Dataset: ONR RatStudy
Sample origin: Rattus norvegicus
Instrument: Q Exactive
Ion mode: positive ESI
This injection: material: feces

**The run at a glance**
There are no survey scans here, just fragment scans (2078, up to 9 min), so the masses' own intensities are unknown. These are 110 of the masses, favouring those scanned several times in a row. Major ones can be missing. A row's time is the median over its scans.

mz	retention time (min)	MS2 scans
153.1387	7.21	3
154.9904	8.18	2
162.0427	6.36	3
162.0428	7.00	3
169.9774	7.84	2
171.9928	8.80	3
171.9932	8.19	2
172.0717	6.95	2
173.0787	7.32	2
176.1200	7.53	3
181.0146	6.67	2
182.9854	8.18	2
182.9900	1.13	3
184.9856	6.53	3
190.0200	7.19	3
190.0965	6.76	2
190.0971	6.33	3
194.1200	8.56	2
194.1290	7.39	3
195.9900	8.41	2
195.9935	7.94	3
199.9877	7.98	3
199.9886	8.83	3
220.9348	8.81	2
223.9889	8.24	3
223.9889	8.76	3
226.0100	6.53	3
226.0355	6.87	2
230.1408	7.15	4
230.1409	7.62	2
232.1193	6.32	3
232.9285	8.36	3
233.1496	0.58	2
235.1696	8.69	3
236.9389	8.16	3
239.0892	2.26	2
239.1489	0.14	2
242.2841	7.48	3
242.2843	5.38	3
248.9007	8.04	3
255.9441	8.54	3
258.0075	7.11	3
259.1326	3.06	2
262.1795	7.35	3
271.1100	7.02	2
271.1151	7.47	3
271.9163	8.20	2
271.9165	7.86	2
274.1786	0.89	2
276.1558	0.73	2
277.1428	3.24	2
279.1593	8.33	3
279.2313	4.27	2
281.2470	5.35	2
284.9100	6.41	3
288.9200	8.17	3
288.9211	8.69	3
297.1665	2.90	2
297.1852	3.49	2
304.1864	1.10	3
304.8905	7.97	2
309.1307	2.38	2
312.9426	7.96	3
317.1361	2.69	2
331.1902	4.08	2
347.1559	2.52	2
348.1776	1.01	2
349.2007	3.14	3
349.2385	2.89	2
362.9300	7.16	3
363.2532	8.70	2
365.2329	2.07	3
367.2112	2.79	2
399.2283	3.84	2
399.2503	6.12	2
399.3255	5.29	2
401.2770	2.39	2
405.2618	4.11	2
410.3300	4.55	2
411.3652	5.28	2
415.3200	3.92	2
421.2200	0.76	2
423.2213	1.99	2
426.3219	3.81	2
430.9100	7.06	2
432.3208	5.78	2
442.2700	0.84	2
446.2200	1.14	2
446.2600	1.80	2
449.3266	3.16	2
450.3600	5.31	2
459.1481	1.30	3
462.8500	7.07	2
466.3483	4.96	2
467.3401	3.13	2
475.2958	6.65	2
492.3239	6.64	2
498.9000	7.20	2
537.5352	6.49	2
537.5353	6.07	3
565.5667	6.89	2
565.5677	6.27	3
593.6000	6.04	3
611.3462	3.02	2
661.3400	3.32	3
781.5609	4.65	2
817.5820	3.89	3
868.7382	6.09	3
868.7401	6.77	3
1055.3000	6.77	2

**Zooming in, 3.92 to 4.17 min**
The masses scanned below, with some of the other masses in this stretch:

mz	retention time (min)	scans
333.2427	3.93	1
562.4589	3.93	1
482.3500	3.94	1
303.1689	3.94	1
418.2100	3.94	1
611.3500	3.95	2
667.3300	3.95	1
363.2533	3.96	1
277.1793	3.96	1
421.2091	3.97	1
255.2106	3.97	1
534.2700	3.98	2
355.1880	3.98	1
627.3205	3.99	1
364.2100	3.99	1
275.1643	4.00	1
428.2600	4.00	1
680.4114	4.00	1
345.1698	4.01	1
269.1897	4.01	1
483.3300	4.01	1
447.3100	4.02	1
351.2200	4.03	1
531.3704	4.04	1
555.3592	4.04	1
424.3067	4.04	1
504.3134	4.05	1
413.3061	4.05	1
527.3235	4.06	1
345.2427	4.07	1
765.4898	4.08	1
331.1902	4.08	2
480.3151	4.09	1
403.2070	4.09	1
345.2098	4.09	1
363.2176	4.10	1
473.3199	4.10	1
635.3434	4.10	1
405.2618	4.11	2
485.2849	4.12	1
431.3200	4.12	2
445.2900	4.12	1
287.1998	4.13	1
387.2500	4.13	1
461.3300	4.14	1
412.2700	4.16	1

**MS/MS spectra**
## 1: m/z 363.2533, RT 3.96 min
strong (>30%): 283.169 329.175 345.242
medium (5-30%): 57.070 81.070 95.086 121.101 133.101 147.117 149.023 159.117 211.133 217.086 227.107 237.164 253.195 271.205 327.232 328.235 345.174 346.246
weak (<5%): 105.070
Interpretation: C22H35O4+; most likely C22H34O4 as [M+H]+. No structure assigned. Estimated probability 0.78. Likely class: Steroids and steroid derivatives.
Fragment ions:
  57.070: C4H9+
  81.070: C6H9+
  95.086: C7H11+
  105.070: C8H9+
  121.101: C9H13+
  133.101: C10H13+
  147.117: C11H15+
  149.023: C8H5O3+
  159.117: C12H15+
  211.133: C12H19O3+ (C10H16O lost)
  253.195: C19H25+
  271.205: C19H27O+ (C3H8O3 lost)
  283.169: C19H23O2+
  327.232: C22H31O2+ (2 H2O lost)
  345.242: C22H33O3+ (H2O lost)
Structure candidates for C22H34O4 [M+H]+, most likely first:
  CC1C(=O)OC2CC3C4CCC5CC(O)C(O)CC5(C)C4CCC3(C)C21 (0.06)
  CC1C(=O)OC2CC3C4CC(O)C5CC(O)CCC5(C)C4CCC3(C)C21 (0.04)
  CC(C(=O)O)C1CCC2C3CCC4CC(O)CCC4(C)C3C(=O)CC12C (0.03)
  other (0.87)

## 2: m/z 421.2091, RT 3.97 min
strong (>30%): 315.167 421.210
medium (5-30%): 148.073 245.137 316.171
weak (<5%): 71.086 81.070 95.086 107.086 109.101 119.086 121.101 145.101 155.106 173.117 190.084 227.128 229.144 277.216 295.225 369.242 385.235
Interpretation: C23H30N2NaO4+; most likely C23H30N2O4 as [M+Na]+. No structure assigned. Estimated probability 0.71.
Fragment ions:
  81.070: C6H9+
  95.086: C7H11+
  148.073: C7H11NNaO+
  190.084: C9H13NNaO2+
  229.144: C12H21O4+ (C11H9N2Na lost)
  315.167: C16H24N2NaO3+ (C7H6O lost)
  421.210: precursor

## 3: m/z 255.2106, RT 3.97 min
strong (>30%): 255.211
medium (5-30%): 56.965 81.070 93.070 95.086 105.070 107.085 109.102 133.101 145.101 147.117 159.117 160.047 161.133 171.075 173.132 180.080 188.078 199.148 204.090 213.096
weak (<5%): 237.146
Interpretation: Tentative composition C19H27+. Estimated probability 0.84.
Fragment ions:
  81.070: C6H9+ (C13H18 lost)
  93.070: C7H9+ (C12H18 lost)
  95.086: C7H11+ (C12H16 lost)
  105.070: C8H9+ (C11H18 lost)
  107.085: C8H11+ (C11H16 lost)
  109.102: C8H13+ (C11H14 lost)
  133.101: C10H13+ (C9H14 lost)
  145.101: C11H13+ (C8H14 lost)
  147.117: C11H15+ (C8H12 lost)
  159.117: C12H15+ (C7H12 lost)
  161.133: C12H17+ (C7H10 lost)
  173.132: C13H17+ (C6H10 lost)
  199.148: C15H19+ (C4H8 lost)
  255.211: precursor

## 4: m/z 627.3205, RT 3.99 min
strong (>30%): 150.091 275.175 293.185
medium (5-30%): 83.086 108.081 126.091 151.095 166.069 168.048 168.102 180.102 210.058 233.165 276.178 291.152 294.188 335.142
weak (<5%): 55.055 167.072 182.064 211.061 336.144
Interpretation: Tentative composition C33H47N4O6S+. Estimated probability 0.81.
Fragment ions:
  83.086: C6H11+
  108.081: C7H10N+
  126.091: C7H12NO+
  150.091: C9H12NO+
  166.069: C9H12NS+
  168.048: C8H10NOS+
  168.102: C9H14NO2+
  180.102: C10H14NO2+
  210.058: C10H12NO2S+
  233.165: C14H21N2O+
  275.175: C16H23N2O2+
  291.152: C16H23N2OS+
  293.185: C16H25N2O3+

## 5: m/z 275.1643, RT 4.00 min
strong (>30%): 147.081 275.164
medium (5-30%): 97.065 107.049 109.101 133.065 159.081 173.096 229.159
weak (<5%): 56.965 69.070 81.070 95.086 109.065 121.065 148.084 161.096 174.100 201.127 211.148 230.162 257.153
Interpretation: Tentatively Podocarpic acid, CC1(C(=O)O)CCCC2(C)c3cc(O)ccc3CCC12 (C17H22O3, [M+H]+). Estimated probability 0.61. Likely class: Prenol lipids.
Fragment ions:
  69.070: C5H9+
  81.070: C6H9+ (C11H14O3 lost)
  95.086: C7H11+ (C10H12O3 lost)
  97.065: C6H9O+ (C11H14O2 lost)
  107.049: C7H7O+ (C10H16O2 lost)
  109.065: C7H9O+ (C10H14O2 lost)
  109.101: C8H13+ (C9H10O3 lost)
  121.065: C8H9O+ (C9H14O2 lost)
  133.065: C9H9O+ (C8H14O2 lost)
  147.081: C10H11O+ (C7H12O2 lost)
  159.081: C11H11O+ (C6H12O2 lost)
  161.096: C11H13O+ (C6H10O2 lost)
  173.096: C12H13O+ (C5H10O2 lost)
  201.127: C14H17O+ (C3H6O2 lost)
  211.148: C16H19+ (CH2O2 + H2O lost)
  229.159: C16H21O+ (CH2O2 lost)
  257.153: C17H21O2+ (H2O lost)
  275.164: precursor
Structure candidates for C17H22O3 [M+H]+, most likely first:
  Podocarpic acid, CC1(C(=O)O)CCCC2(C)c3cc(O)ccc3CCC12 (0.61)
  13-Hydroxy-8,11,13-podocarpatrien-18-oic acid, CC1(C(=O)O)CCCC2(C)c3ccc(O)cc3CCC12 (0.09)
  CC12CCC(=O)C=C1CCC1C2=CCCC1(C)C(=O)O (0.07)
  other (0.23)

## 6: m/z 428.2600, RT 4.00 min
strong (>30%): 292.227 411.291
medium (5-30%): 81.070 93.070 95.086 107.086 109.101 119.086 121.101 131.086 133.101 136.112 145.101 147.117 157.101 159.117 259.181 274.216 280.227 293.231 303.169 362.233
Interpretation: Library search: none. Formula: undetermined. Fragments with one fitting formula: 159.117 C12H15+, 157.101 C12H13+, 147.117 C11H15+, 145.101 C11H13+, 136.112 C9H14N+, 133.101 C10H13+, 131.086 C10H11+, 121.101 C9H13+, 119.086 C9H11+, 109.101 C8H13+, 107.086 C8H11+, 95.086 C7H11+, 93.070 C7H9+, 81.070 C6H9+.

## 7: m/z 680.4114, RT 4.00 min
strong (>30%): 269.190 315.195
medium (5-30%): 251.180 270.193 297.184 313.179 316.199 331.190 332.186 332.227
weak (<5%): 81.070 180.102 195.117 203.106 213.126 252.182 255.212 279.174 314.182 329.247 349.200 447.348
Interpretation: Tentative composition C40H58NO8+. Estimated probability 0.56.
Fragment ions:
  251.180: C19H23+
  269.190: C19H25O+
  297.184: C20H25O2+
  313.179: C20H25O3+
  315.195: C20H27O3+
  331.190: C20H27O4+
  332.186: C19H26NO4+

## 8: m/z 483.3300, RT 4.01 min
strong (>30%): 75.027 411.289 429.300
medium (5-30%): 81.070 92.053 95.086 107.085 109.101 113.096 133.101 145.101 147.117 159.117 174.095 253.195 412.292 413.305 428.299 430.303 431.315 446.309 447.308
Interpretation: C27H47O7+; most likely C27H46O7 as [M+H]+. No structure assigned. Estimated probability 0.92. Likely class: Steroids and steroid derivatives.
Fragment ions:
  81.070: C6H9+
  95.086: C7H11+
  107.085: C8H11+
  109.101: C8H13+
  113.096: C7H13O+
  133.101: C10H13+
  145.101: C11H13+
  147.117: C11H15+
  159.117: C12H15+
  253.195: C19H25+
  411.289: C27H39O3+
  429.300: C27H41O4+ (3 H2O lost)
  447.308: C27H43O5+ (2 H2O lost)

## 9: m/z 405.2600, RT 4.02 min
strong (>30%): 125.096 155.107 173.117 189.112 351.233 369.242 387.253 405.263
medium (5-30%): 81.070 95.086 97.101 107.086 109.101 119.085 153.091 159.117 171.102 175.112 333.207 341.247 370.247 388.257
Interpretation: Tentative composition C22H38NaO5+. A better scan would help confirm this. Estimated probability 0.69.
Fragment ions:
  81.070: C6H9+
  95.086: C7H11+
  97.101: C7H13+
  107.086: C8H11+
  109.101: C8H13+
  119.085: C9H11+
  125.096: C8H13O+
  153.091: C9H13O2+
  155.107: C9H15O2+
  159.117: C12H15+
  171.102: C9H15O3+
  173.117: C9H17O3+
  175.112: C12H15O+
  189.112: C9H17O4+
  341.247: C21H34NaO2+ (CH2O2 + H2O lost)
  387.253: C22H36NaO4+ (H2O lost)
  405.263: precursor

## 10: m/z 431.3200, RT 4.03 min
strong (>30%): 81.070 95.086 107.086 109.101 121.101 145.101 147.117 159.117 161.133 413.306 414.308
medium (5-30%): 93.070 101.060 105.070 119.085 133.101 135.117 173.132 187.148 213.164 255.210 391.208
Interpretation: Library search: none. Tentative formulas, best first: C24H47O4S+ 0.20. Fragments with one fitting formula: 173.132 C13H17+, 161.133 C12H17+, 159.117 C12H15+, 147.117 C11H15+, 145.101 C11H13+, 135.117 C10H15+, 133.101 C10H13+, 121.101 C9H13+, 119.085 C9H11+, 109.101 C8H13+, 107.086 C8H11+, 105.070 C8H9+, 95.086 C7H11+, 93.070 C7H9+, 81.070 C6H9+.

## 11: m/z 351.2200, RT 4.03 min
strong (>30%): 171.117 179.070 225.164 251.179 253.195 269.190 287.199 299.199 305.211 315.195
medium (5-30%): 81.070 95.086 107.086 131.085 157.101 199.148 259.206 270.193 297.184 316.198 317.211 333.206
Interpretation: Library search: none. Formula: undetermined. Fragments with one fitting formula: 171.117 C13H15+, 157.101 C12H13+, 131.085 C10H11+, 107.086 C8H11+, 95.086 C7H11+, 81.070 C6H9+.

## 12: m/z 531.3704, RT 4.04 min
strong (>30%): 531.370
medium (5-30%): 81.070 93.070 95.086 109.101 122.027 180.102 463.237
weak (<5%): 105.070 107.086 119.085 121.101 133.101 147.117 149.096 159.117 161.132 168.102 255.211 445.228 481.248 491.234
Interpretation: Tentative composition C32H51O6+. A better scan would help confirm this. Estimated probability 0.61.
Fragment ions:
  81.070: C6H9+
  93.070: C7H9+
  95.086: C7H11+
  105.070: C8H9+
  107.086: C8H11+
  109.101: C8H13+
  119.085: C9H11+
  121.101: C9H13+
  133.101: C10H13+
  147.117: C11H15+
  149.096: C10H13O+
  159.117: C12H15+
  161.132: C12H17+
  255.211: C19H27+
  531.370: precursor

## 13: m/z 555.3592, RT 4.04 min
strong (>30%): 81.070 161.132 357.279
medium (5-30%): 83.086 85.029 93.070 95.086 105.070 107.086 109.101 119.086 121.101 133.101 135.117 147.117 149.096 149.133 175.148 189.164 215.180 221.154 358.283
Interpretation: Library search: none. Formula: undetermined. Fragments with one fitting formula: 161.132 C12H17+, 149.133 C11H17+, 147.117 C11H15+, 135.117 C10H15+, 133.101 C10H13+, 121.101 C9H13+, 119.086 C9H11+, 109.101 C8H13+, 107.086 C8H11+, 105.070 C8H9+, 95.086 C7H11+, 93.070 C7H9+, 85.029 C4H5O2+, 83.086 C6H11+, 81.070 C6H9+.

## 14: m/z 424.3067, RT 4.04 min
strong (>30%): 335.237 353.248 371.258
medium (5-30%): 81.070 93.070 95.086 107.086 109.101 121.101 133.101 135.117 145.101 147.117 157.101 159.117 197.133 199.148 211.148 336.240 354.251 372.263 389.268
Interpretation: C24H42NO5+; most likely C24H38O5 as [M+NH4]+. No structure assigned. Estimated probability 0.90. Likely class: Steroids and steroid derivatives. A better scan would help confirm this.
Fragment ions:
  81.070: C6H9+
  93.070: C7H9+
  95.086: C7H11+
  107.086: C8H11+
  109.101: C8H13+
  121.101: C9H13+
  133.101: C10H13+
  135.117: C10H15+
  145.101: C11H13+
  147.117: C11H15+
  157.101: C12H13+
  159.117: C12H15+
  197.133: C15H17+
  199.148: C15H19+
  211.148: C16H19+
  335.237: C24H31O+
  353.248: C24H33O2+
  371.258: C24H35O3+ (2 H2O + NH3 lost)
  389.268: C24H37O4+ (H2O + NH3 lost)
Structure candidates for C24H38O5 [M+NH4]+, most likely first:
  CC(CCC(=O)O)C1CCC2C3=C(CC(O)C21C)C1(C)CCC(O)CC1CC3O (0.29)
  CC(CCC(=O)O)C1CCC2C3CCC4CC(O)CC(=O)C4(C)C3CC(O)C12C (0.03)
  other (0.68)

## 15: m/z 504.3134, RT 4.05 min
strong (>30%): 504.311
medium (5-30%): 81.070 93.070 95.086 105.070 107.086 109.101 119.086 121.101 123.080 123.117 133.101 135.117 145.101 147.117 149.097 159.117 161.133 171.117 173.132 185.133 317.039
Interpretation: C27H47NNaO4S+; most likely C27H47NO4S as [M+Na]+. No structure assigned. This ion alone may not settle the call. Estimated probability 0.77.
Fragment ions:
  81.070: C6H9+
  93.070: C7H9+
  95.086: C7H11+
  105.070: C8H9+
  107.086: C8H11+
  109.101: C8H13+
  119.086: C9H11+
  121.101: C9H13+
  123.080: C8H11O+
  123.117: C9H15+
  133.101: C10H13+
  135.117: C10H15+
  145.101: C11H13+
  147.117: C11H15+
  149.097: C10H13O+
  159.117: C12H15+
  161.133: C12H17+
  171.117: C13H15+
  173.132: C13H17+
  185.133: C14H17+
  504.311: precursor

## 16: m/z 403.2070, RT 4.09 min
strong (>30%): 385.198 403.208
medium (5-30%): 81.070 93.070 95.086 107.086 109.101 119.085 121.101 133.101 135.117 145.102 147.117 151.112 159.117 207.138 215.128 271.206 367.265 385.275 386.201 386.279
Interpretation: C21H32NaO6+; most likely C21H32O6 as [M+Na]+. No structure assigned. Estimated probability 0.73.
Fragment ions:
  81.070: C6H9+
  93.070: C7H9+
  95.086: C7H11+
  107.086: C8H11+
  109.101: C8H13+
  119.085: C9H11+
  121.101: C9H13+
  133.101: C10H13+
  135.117: C10H15+
  145.102: C11H13+
  147.117: C11H15+
  151.112: C10H15O+
  159.117: C12H15+
  207.138: C13H19O2+ (C8H13NaO4 lost)
  215.128: C11H19O4+ (C10H13NaO2 lost)
  271.206: C19H27O+ (C2H5NaO5 lost)
  385.198: C21H30NaO5+ (H2O lost)
  403.208: precursor

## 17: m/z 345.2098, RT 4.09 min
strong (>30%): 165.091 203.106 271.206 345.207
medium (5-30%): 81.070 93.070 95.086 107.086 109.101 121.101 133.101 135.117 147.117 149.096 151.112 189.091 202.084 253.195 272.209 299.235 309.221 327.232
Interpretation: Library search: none. Formula: undetermined. Fragments with one fitting formula: 147.117 C11H15+, 135.117 C10H15+, 133.101 C10H13+, 121.101 C9H13+, 109.101 C8H13+, 107.086 C8H11+, 95.086 C7H11+, 93.070 C7H9+, 81.070 C6H9+.

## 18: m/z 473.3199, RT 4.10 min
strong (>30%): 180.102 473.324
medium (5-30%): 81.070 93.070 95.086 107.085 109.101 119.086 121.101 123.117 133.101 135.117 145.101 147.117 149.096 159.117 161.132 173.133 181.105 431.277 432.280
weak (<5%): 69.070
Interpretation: C27H46NaO5+; most likely C27H46O5 as [M+Na]+. No structure assigned.

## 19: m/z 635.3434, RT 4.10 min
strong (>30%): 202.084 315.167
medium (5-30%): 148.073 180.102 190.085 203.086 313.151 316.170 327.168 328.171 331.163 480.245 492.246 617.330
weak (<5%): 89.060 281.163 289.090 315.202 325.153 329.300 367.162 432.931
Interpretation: Tentative composition C33H48N4NaO7+. Estimated probability 0.69.
Fragment ions:
  148.073: C7H11NNaO+
  180.102: C10H14NO2+
  190.085: C9H13NNaO2+
  202.084: C10H13NNaO2+
  480.245: C25H35N3NaO5+ (C8H13NO2 lost)
  617.330: C33H46N4NaO6+ (H2O lost)

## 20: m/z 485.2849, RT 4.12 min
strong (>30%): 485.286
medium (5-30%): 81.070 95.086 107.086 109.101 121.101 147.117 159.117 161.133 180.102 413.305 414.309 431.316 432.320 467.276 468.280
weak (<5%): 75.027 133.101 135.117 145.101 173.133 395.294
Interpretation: C27H42NaO6+; most likely C27H42O6 as [M+Na]+. No structure assigned. A better scan would help confirm this. Estimated probability 0.77.
Fragment ions:
  81.070: C6H9+
  95.086: C7H11+
  107.086: C8H11+
  109.101: C8H13+
  121.101: C9H13+
  133.101: C10H13+
  135.117: C10H15+
  145.101: C11H13+
  147.117: C11H15+
  159.117: C12H15+
  161.133: C12H17+
  173.133: C13H17+
  467.276: C27H40NaO5+ (H2O lost)
  485.286: precursor

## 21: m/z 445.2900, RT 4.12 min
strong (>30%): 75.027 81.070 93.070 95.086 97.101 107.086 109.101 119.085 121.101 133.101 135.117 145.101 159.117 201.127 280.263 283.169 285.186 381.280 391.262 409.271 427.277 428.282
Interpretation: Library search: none. Formula: undetermined. Fragments with one fitting formula: 159.117 C12H15+, 145.101 C11H13+, 135.117 C10H15+, 133.101 C10H13+, 121.101 C9H13+, 119.085 C9H11+, 109.101 C8H13+, 107.086 C8H11+, 97.101 C7H13+, 95.086 C7H11+, 93.070 C7H9+, 81.070 C6H9+.

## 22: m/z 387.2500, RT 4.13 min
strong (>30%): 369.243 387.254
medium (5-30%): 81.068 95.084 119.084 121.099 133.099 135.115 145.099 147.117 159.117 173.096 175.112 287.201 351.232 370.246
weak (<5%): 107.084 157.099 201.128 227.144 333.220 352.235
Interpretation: C24H35O4+; most likely C24H34O4 as [M+H]+. No structure assigned. Estimated probability 0.88. Likely class: Steroids and steroid derivatives.
Fragment ions:
  147.117: C11H15+
  159.117: C12H15+
  173.096: C12H13O+
  175.112: C12H15O+
  201.128: C14H17O+ (C10H18O3 lost)
  227.144: C16H19O+ (C8H16O3 lost)
  287.201: C19H27O2+ (C5H8O2 lost)
  333.220: C24H29O+ (3 H2O lost)
  351.232: C24H31O2+ (2 H2O lost)
  369.243: C24H33O3+ (H2O lost)
  387.254: precursor

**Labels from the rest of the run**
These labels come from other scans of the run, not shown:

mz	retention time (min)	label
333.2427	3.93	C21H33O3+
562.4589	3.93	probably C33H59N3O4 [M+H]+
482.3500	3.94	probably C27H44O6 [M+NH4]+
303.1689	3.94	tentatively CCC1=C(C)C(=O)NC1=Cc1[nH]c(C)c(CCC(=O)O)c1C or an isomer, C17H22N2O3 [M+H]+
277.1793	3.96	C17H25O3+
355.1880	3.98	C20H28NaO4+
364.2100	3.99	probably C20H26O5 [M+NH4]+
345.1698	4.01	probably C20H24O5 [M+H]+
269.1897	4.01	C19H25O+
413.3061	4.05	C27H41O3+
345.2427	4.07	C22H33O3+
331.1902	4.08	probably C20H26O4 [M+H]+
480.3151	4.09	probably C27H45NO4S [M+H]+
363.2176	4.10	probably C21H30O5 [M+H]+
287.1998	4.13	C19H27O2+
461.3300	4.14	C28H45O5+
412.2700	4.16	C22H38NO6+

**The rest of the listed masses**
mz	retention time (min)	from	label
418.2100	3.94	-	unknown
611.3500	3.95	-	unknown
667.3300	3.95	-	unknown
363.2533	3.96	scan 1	probably C22H34O4 [M+H]+
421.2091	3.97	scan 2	probably C23H30N2O4 [M+Na]+
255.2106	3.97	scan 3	tentatively C19H27+
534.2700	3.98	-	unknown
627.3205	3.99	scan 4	tentatively C33H47N4O6S+
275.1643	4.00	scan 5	tentatively Podocarpic acid, C17H22O3 [M+H]+
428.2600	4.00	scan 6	unknown
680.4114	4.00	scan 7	tentatively C40H58NO8+
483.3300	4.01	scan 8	probably C27H46O7 [M+H]+
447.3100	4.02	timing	probably [M+H-2H2O]+ of the molecule that gives 483.3300 (C27H46O7)
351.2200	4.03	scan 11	unknown
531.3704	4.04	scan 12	tentatively C32H51O6+
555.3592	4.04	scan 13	unknown
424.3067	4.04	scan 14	probably C24H38O5 [M+NH4]+
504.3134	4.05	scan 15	probably C27H47NO4S [M+Na]+
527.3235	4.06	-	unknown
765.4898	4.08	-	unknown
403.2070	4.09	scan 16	probably C21H32O6 [M+Na]+
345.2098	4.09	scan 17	unknown
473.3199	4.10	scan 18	probably C27H46O5 [M+Na]+
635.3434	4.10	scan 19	tentatively C33H48N4NaO7+
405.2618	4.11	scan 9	tentatively C22H38NaO5+
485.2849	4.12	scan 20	probably C27H42O6 [M+Na]+
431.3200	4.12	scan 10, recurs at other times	unknown (perhaps background, or a peak's tail)
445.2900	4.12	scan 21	unknown
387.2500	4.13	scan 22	probably C24H34O4 [M+H]+

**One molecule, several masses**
- At 4.01 min, 2 masses probably come from one molecule, C27H46O7: 483.3300 [M+H]+ and 447.3100 [M+H-2H2O]+.